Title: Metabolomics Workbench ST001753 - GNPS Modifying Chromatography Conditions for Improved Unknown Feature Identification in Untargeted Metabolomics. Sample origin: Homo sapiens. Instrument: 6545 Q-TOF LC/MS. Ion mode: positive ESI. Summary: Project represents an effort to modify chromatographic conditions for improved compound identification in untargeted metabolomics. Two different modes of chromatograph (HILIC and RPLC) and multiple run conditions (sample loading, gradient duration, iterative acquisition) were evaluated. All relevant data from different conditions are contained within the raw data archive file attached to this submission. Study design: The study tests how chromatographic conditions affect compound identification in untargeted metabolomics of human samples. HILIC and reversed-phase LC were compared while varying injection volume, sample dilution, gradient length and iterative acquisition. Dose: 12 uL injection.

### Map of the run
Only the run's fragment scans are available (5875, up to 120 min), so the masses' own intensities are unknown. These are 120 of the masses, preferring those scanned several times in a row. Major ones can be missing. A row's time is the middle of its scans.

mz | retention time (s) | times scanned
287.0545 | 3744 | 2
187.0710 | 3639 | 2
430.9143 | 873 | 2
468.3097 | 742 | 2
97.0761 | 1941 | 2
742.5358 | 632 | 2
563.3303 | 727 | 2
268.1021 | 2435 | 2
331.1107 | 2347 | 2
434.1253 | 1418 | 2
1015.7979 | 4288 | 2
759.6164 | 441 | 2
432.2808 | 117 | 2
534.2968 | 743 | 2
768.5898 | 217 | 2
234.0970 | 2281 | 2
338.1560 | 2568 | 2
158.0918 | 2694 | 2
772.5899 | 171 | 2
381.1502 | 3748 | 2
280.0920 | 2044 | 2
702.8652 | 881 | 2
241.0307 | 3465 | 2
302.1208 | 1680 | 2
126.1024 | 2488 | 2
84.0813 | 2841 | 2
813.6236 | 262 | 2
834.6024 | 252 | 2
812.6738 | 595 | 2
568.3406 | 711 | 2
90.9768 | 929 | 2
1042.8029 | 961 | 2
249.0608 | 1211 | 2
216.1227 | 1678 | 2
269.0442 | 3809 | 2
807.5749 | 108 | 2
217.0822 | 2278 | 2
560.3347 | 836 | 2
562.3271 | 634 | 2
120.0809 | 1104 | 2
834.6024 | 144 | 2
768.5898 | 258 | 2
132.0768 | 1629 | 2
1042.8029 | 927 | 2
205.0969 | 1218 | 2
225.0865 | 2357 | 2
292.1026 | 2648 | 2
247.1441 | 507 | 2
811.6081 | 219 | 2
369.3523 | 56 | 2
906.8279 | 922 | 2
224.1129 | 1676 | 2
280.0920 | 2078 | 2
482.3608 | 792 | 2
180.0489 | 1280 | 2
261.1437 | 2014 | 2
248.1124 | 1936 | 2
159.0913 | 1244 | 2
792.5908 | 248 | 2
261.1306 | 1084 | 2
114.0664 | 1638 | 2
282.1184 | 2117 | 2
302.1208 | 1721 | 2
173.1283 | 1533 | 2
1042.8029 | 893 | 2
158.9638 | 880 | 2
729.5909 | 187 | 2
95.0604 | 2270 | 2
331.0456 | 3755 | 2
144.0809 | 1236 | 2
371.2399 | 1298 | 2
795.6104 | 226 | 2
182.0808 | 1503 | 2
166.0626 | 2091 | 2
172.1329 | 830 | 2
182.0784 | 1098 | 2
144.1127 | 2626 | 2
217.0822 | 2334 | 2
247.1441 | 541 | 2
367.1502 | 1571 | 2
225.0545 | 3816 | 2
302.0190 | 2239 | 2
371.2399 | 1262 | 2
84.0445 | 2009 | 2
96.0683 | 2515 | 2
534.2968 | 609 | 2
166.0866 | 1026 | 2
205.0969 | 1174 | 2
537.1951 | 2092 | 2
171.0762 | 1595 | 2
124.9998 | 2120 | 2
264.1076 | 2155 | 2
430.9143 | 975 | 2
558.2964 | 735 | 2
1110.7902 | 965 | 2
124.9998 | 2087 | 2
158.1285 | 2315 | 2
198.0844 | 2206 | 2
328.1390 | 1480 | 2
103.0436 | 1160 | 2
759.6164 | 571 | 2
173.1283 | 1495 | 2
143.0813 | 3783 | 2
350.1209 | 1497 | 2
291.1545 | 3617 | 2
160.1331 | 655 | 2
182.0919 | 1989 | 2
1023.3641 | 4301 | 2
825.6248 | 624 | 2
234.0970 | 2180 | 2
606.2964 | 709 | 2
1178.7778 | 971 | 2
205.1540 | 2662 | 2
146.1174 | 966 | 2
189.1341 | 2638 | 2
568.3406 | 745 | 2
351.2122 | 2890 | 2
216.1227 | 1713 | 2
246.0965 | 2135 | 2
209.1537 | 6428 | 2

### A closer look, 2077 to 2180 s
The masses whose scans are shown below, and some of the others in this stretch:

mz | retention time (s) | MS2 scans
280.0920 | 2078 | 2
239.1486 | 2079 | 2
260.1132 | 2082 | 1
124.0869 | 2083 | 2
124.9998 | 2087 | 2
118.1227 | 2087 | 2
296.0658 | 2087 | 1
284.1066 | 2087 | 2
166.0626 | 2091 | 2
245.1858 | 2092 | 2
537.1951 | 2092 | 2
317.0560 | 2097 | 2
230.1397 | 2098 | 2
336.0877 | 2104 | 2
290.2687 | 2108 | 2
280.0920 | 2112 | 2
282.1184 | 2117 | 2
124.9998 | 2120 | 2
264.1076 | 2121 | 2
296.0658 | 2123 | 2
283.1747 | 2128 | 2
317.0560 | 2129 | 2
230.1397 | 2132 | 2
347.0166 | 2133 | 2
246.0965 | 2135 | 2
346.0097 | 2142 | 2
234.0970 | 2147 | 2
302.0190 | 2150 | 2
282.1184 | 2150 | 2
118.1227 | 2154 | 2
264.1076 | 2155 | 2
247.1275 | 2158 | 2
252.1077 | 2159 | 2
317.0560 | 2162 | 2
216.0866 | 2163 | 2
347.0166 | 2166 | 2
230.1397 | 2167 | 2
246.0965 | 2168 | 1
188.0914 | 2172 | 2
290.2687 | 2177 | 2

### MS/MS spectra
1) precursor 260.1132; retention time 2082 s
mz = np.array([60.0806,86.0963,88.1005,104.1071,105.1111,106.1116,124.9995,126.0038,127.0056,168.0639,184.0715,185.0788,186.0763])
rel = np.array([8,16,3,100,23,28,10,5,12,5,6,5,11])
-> Ranked ion formulas (unconfirmed): C11H18NO6+ 0.59. The first would be C11H17NO6 as [M+H]+. Under C11H18NO6+: assigned ions: 186.0763 C8H12NO4+, 104.1071 C5H14NO+, 86.0963 C5H12N+, 60.0806 C3H10N+. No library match.

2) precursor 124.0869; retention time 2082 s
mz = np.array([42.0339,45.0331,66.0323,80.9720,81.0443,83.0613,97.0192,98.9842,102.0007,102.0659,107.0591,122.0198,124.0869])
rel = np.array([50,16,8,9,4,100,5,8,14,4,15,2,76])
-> The ion is C6H10N3+.

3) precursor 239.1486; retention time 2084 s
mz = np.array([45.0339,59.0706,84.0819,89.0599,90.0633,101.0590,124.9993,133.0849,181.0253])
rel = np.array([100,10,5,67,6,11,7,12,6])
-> Likely pentaethylene glycol, OCCOCCOCCOCCOCCO or a close isomer (C10H22O6, [M+H]+). (p = 0.78). Class: Organooxygen compounds.
Chance of each structure for C10H22O6 [M+H]+: pentaethylene glycol, OCCOCCOCCOCCOCCO 37%; other 63%
Annotated peaks: m/z 133.0849 C6H13O3+; m/z 101.0590 C5H9O2+; m/z 89.0599 C4H9O2+; m/z 45.0339 C2H5O+

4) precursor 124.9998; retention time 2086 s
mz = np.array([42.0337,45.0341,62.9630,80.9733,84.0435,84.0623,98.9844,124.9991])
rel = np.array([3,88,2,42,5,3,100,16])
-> Likely formula C2H5O4P ([M+H]+, ion C2H6O4P+). (p = 0.74).
Chance of each structure: O=P1(O)OCCO1 as [M+H]+ 39%; 2-Hydroxyethyl phosphate, O=P(O)(O)OCCO as [M+H-H2O]+ 8%; other 53%
Annotated peaks: m/z 124.9991 precursor; m/z 98.9844 H4O4P+ loss of C2H2; m/z 80.9733 H2O3P+ loss of C2H4O; m/z 45.0341 C2H5O+ loss of HPO3

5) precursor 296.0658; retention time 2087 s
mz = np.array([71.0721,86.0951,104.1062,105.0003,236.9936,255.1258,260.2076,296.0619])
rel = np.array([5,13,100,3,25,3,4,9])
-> Likely Glycero-3-phosphocholine, C[N+](C)(C)CCOP(=O)([O-])OCC(O)CO (C8H20NO6P, [M+K]+). This ion alone may not settle the call. (p = 0.76).
Annotated peaks: m/z 104.1062 C5H14NO+ choline

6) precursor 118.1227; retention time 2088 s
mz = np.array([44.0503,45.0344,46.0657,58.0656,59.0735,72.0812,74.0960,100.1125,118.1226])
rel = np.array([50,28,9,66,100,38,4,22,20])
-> Likely N,N-Diethylethanolamine, CCN(CC)CCO (C6H15NO, [M+H]+). (p = 0.80). Class: Organonitrogen compounds.
Chance of each structure for C6H15NO [M+H]+: N,N-Diethylethanolamine, CCN(CC)CCO 80%; other 20%
Annotated peaks: m/z 118.1226 precursor; m/z 100.1125 C6H14N+ loss of H2O; m/z 74.0960 C4H12N+ loss of C2H4O; m/z 72.0812 C4H10N+ loss of C2H6O; m/z 58.0656 C3H8N+ loss of C3H8O; m/z 46.0657 C2H8N+ loss of C4H8O; m/z 45.0344 C2H5O+ loss of C4H11N; m/z 44.0503 C2H6N+ loss of C4H10O

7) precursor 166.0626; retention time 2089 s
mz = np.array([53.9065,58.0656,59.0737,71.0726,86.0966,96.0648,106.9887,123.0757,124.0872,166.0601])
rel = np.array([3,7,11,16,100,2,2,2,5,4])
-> The ion is C5H13NO3P+. This ion alone may not settle the call. (p = 0.92).
Annotated peaks: m/z 86.0966 C5H12N+ loss of HPO3; m/z 58.0656 C3H8N+

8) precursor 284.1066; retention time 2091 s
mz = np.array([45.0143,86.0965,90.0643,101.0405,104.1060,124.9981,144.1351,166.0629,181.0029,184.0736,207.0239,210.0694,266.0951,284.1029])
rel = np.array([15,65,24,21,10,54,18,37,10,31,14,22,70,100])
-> Precursor loses H2O to 266.0951. Ranked ion formulas (unconfirmed): C12H18N3O3S+ 0.71. The first would be C12H17N3O3S as [M+H]+. Under C12H18N3O3S+: peaks explained: 266.0951 C12H16N3O2S+, 210.0694 C9H12N3OS+, 124.9981 C4HN2O3+, 104.1060 C5H14NO+, 86.0965 C5H12N+. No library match.

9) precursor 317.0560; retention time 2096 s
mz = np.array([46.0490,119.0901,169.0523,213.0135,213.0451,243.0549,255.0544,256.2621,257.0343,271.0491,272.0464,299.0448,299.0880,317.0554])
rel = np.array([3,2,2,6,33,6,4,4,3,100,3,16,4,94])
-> Precursor loses H2O to 299.0448, CH2O2 to 271.0491. Ranked ion formulas (unconfirmed): C10H13N4O6S+ 0.19. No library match.

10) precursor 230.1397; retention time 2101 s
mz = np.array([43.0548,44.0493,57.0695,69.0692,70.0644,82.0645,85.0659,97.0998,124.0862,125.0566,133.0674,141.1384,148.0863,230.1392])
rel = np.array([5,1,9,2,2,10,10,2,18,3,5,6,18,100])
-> The ion is C12H16N5+. (p = 0.91). Class: Diazines. A better scan would help confirm this.
Annotated peaks: m/z 230.1392 precursor; m/z 148.0863 C8H10N3+ loss of C4H6N2; m/z 124.0862 C6H10N3+; m/z 82.0645 C5H8N+; m/z 70.0644 C4H8N+; m/z 69.0692 C5H9+; m/z 57.0695 C4H9+; m/z 44.0493 C2H6N+; m/z 43.0548 C3H7+

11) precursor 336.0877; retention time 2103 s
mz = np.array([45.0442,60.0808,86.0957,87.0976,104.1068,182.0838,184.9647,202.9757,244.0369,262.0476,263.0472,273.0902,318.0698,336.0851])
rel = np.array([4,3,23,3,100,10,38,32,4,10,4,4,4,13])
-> Low-mass fragments fit 104.1068 C5H14NO+, 86.0957 C5H12N+. Often a marker: 104.1068 (choline), 86.0957 (leucine or isoleucine immonium); isomers are possible. No formula scored well. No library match.

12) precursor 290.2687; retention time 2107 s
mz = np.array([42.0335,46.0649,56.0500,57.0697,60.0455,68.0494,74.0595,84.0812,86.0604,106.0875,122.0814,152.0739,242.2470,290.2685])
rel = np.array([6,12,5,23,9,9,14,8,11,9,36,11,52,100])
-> Tentative composition C16H36NO3+. (p = 0.87).
Annotated peaks: m/z 290.2685 precursor; m/z 242.2470 C15H32NO+ loss of CH4O2; m/z 122.0814 C4H12NO3+; m/z 86.0604 C4H8NO+; m/z 84.0812 C5H10N+; m/z 74.0595 C3H8NO+; m/z 68.0494 C4H6N+; m/z 57.0697 C4H9+; m/z 56.0500 C3H6N+; m/z 46.0649 C2H8N+; m/z 42.0335 C2H4N+

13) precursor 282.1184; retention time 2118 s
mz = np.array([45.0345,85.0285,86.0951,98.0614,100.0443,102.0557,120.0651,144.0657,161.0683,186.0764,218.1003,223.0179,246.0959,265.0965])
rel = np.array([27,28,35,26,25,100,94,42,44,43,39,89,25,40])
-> Tentative composition C10H20NO8+.

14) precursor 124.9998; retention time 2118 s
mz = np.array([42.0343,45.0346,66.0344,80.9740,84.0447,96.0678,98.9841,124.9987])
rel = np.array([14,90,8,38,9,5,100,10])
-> Tentative composition C2H6O4P+. May be an in-source fragment. (p = 0.79).
Annotated peaks: m/z 124.9987 precursor; m/z 98.9841 H4O4P+ loss of C2H2; m/z 80.9740 H2O3P+ loss of C2H4O

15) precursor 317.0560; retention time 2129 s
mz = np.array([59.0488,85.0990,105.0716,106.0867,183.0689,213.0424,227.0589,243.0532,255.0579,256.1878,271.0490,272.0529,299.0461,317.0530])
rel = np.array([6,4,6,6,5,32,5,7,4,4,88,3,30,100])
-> Precursor loses H2O to 299.0461, CH2O2 to 271.0490. Low-mass fragments fit 106.0867 C4H12NO2+, 59.0488 C3H7O+. No formula scored well. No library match.

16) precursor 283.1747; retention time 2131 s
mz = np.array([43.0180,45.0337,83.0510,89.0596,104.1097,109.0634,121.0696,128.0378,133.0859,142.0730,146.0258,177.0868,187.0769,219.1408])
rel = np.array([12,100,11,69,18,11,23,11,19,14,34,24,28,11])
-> Likely formula C12H26O7 ([M+H]+, ion C12H27O7+). (p = 0.86).
Chance of each structure for C12H26O7 [M+H]+: Hexaethylene glycol, OCCOCCOCCOCCOCCOCCO 26%; other 74%
Annotated peaks: m/z 133.0859 C6H13O3+; m/z 89.0596 C4H9O2+; m/z 45.0337 C2H5O+; m/z 43.0180 C2H3O+

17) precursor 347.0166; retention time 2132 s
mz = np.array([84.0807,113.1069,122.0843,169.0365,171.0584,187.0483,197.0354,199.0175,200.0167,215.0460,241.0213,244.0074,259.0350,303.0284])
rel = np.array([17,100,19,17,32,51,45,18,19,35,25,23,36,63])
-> Tentative composition C12H7ClF3N4O3+. A better scan would help confirm this.

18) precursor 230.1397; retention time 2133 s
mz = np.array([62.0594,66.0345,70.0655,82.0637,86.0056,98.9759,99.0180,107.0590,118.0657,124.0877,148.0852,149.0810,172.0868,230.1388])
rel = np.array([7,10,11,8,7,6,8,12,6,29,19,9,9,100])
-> Tentative composition C12H16N5+. A better scan would help confirm this. (p = 0.85).
Annotated peaks: m/z 230.1388 precursor; m/z 172.0868 C10H10N3+ loss of C2H6N2; m/z 124.0877 C6H10N3+; m/z 118.0657 C8H8N+; m/z 70.0655 C4H8N+; m/z 66.0345 C4H4N+

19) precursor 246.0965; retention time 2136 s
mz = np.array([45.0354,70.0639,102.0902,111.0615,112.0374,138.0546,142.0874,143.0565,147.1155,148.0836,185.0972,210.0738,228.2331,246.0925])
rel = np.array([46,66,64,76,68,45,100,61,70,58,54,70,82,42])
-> Tentative composition C10H16NO6+. May be an in-source fragment.

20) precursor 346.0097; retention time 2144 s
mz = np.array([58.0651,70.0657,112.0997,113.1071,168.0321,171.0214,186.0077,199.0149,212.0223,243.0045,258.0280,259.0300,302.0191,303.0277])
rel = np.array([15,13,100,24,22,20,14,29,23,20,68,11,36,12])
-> Precursor loses CO2 to 302.0191. Low-mass fragments fit 113.1071 C6H13N2+, 70.0657 C4H8N+, 58.0651 C3H8N+. No formula scored well. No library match.

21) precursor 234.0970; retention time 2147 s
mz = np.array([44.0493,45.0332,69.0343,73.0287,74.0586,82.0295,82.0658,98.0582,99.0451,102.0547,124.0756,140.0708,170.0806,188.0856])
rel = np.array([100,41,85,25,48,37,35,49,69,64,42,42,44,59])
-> Tentative composition C9H16NO6+. (p = 0.82).
Chance of each structure for C9H17NO7 [M+H-H2O]+: N-(1-deoxy-fructopyranos-1-yl)-alanine betaine, CC(NCC1(O)OCC(O)C(O)C1O)C(=O)O 16%; other 84%
Annotated peaks: m/z 170.0806 C8H12NO3+ loss of CH2O2 + H2O; m/z 140.0708 C7H10NO2+ loss of C2H6O4; m/z 124.0756 C7H10NO+; m/z 102.0547 C4H8NO2+; m/z 82.0658 C5H8N+; m/z 82.0295 C4H4NO+; m/z 73.0287 C3H5O2+; m/z 69.0343 C4H5O+; m/z 45.0332 C2H5O+; m/z 44.0493 C2H6N+

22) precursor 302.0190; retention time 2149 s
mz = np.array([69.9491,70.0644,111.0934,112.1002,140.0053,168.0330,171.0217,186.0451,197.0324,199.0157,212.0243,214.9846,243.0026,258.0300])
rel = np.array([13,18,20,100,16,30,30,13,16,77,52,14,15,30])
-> Low-mass fragments fit 70.0644 C4H8N+. Often a marker: 70.0644 (proline immonium); isomers are possible. No formula scored well. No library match.

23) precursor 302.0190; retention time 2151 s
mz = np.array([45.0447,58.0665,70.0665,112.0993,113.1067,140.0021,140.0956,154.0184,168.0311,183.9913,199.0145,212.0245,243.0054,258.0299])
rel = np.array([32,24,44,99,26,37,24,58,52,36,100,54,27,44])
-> No formula scored well. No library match.

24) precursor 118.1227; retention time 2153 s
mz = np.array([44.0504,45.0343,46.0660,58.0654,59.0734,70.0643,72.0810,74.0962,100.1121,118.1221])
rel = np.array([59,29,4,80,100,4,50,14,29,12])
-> Likely N,N-Diethylethanolamine, CCN(CC)CCO (C6H15NO, [M+H]+). (p = 0.80). Class: Organonitrogen compounds.
Chance of each structure for C6H15NO [M+H]+: N,N-Diethylethanolamine, CCN(CC)CCO 80%; other 20%
Annotated peaks: m/z 118.1221 precursor; m/z 100.1121 C6H14N+ loss of H2O; m/z 74.0962 C4H12N+ loss of C2H4O; m/z 72.0810 C4H10N+ loss of C2H6O; m/z 58.0654 C3H8N+ loss of C3H8O; m/z 46.0660 C2H8N+ loss of C4H8O; m/z 45.0343 C2H5O+ loss of C4H11N

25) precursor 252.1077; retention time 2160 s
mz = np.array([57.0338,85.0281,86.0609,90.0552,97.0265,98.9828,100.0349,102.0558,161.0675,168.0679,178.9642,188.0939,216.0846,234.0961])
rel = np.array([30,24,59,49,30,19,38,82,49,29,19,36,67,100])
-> Likely formula C9H17NO7 ([M+H]+, ion C9H18NO7+). (p = 0.93). Class: Carboxylic acids and derivatives. A better scan would help confirm this.
Chance of each structure for C9H17NO7 [M+H]+: N-(1-Deoxy-1-fructosyl)alanine, CC(NCC1(O)OC(CO)C(O)C1O)C(=O)O 6%; N-(1-deoxy-fructopyranos-1-yl)-alanine betaine, CC(NCC1(O)OCC(O)C(O)C1O)C(=O)O 4%; other 90%
Annotated peaks: m/z 234.0961 C9H16NO6+ loss of H2O; m/z 102.0558 C4H8NO2+; m/z 90.0552 C3H8NO2+; m/z 86.0609 C4H8NO+; m/z 85.0281 C4H5O2+; m/z 57.0338 C3H5O+

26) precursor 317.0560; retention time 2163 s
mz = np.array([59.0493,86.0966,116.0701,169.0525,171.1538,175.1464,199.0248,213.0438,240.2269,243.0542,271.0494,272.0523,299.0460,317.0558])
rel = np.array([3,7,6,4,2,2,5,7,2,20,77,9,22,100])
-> Precursor loses H2O to 299.0460, CH2O2 to 271.0494, C2H2O3 to 243.0542. Low-mass fragments fit 116.0701 C5H10NO2+, 86.0966 C5H12N+. Ranked ion formulas (unconfirmed): C10H13N4O6S+ 0.13. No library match.

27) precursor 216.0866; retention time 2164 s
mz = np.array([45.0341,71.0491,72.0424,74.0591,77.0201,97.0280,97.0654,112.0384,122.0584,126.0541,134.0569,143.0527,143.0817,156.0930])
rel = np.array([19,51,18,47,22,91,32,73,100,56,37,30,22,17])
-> Tentative composition C9H14NO5+. (p = 0.80).
Annotated peaks: m/z 126.0541 C6H8NO2+ loss of C3H6O3; m/z 112.0384 C5H6NO2+; m/z 97.0654 C6H9O+; m/z 97.0280 C5H5O2+; m/z 74.0591 C3H8NO+; m/z 71.0491 C4H7O+; m/z 45.0341 C2H5O+

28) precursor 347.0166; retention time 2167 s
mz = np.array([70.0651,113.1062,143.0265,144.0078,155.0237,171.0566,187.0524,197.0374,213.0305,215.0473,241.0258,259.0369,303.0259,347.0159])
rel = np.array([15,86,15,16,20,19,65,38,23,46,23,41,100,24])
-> Precursor loses CO2 to 303.0259. Low-mass fragments fit 70.0651 C4H8N+. Often a marker: 70.0651 (proline immonium); isomers are possible. No formula scored well. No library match.

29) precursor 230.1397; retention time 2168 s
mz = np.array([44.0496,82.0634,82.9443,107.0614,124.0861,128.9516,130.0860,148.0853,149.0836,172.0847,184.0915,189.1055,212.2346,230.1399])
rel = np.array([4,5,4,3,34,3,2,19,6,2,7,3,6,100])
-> Tentative composition C12H16N5+. A better scan would help confirm this.

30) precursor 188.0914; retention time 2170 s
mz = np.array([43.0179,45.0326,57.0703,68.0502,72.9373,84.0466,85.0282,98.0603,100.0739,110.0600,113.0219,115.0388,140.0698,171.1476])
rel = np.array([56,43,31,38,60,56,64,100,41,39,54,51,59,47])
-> The ion is C8H14NO4+. (p = 0.94).
Chance of each structure: 2-(Acetylamino)-2,6-Dideoxy-Alpha-Galactopyranose, CC(=O)NC1C(O)OC(C)C(O)C1O as [M+H-H2O]+ 28%; O=C(O)CC1CNC2COCC2O1 as [M+H]+ 5%; O=C(O)CC1COC2CNCC2O1 as [M+H]+ 4%; other 63%
Annotated peaks: m/z 140.0698 C7H10NO2+ loss of CH4O2; m/z 115.0388 C5H7O3+ loss of C3H7NO; m/z 110.0600 C6H8NO+ loss of C2H6O3; m/z 98.0603 C5H8NO+ loss of C3H6O3; m/z 85.0282 C4H5O2+; m/z 68.0502 C4H6N+; m/z 57.0703 C4H9+; m/z 45.0326 C2H5O+; m/z 43.0179 C2H3O+

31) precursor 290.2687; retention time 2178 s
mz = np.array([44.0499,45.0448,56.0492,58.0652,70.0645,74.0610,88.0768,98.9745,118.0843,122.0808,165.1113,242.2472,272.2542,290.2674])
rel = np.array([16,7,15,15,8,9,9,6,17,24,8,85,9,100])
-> Likely formula C16H35NO3 ([M+H]+, ion C16H36NO3+). (p = 0.75).
Annotated peaks: m/z 290.2674 precursor; m/z 242.2472 C15H32NO+ loss of CH4O2; m/z 122.0808 C4H12NO3+; m/z 70.0645 C4H8N+; m/z 58.0652 C3H8N+; m/z 56.0492 C3H6N+; m/z 44.0499 C2H6N+

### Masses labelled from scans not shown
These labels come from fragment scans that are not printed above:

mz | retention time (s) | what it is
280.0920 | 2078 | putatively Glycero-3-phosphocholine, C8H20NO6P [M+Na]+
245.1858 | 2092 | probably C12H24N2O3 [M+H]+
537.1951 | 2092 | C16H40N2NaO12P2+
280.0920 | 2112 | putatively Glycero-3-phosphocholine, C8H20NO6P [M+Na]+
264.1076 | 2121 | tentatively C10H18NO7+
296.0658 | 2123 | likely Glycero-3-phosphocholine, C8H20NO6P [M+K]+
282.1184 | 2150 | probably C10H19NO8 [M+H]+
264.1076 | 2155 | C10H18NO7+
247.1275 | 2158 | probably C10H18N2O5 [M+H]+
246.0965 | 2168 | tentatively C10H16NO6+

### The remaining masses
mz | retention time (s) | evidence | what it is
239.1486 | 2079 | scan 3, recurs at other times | likely pentaethylene glycol or an isomer, C10H22O6 [M+H]+, usually a lab contaminant (perhaps background, or a peak's tail)
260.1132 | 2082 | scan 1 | no label
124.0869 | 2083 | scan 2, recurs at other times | probably C6H10N3+ (perhaps background, or a peak's tail)
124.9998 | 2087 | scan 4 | probably C2H5O4P [M+H]+
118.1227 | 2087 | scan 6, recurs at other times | likely N,N-Diethylethanolamine, C6H15NO [M+H]+, usually a lab contaminant (perhaps background, or a peak's tail)
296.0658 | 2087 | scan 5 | likely Glycero-3-phosphocholine, C8H20NO6P [M+K]+
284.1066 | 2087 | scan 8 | no label
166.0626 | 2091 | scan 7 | probably C5H13NO3P+
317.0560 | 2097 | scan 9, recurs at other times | no label (perhaps background, or a peak's tail)
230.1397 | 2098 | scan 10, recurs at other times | probably C12H16N5+ (perhaps background, or a peak's tail)
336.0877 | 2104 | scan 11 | no label
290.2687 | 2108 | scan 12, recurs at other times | tentatively C16H36NO3+ (perhaps background, or a peak's tail)
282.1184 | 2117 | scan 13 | tentatively C10H20NO8+
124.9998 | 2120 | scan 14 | tentatively C2H6O4P+
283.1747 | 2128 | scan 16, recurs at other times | probably C12H26O7 [M+H]+ (perhaps background, or a peak's tail)
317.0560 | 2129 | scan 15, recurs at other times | no label (perhaps background, or a peak's tail)
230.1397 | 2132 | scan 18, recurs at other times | tentatively C12H16N5+ (perhaps background, or a peak's tail)
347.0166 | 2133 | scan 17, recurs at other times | tentatively C12H7ClF3N4O3+ (perhaps background, or a peak's tail)
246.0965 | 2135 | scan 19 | tentatively C10H16NO6+
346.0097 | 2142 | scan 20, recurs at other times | no label (perhaps background, or a peak's tail)
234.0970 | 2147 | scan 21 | tentatively C9H16NO6+
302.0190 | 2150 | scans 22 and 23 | no label
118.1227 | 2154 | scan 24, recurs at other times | likely N,N-Diethylethanolamine, C6H15NO [M+H]+, usually a lab contaminant (perhaps background, or a peak's tail)
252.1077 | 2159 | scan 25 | probably C9H17NO7 [M+H]+
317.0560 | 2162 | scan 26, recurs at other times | no label (perhaps background, or a peak's tail)
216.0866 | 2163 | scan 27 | tentatively C9H14NO5+
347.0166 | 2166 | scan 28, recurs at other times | no label (perhaps background, or a peak's tail)
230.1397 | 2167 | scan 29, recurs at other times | tentatively C12H16N5+ (perhaps background, or a peak's tail)
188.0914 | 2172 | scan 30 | C8H14NO4+
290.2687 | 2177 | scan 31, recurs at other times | probably C16H35NO3 [M+H]+ (perhaps background, or a peak's tail)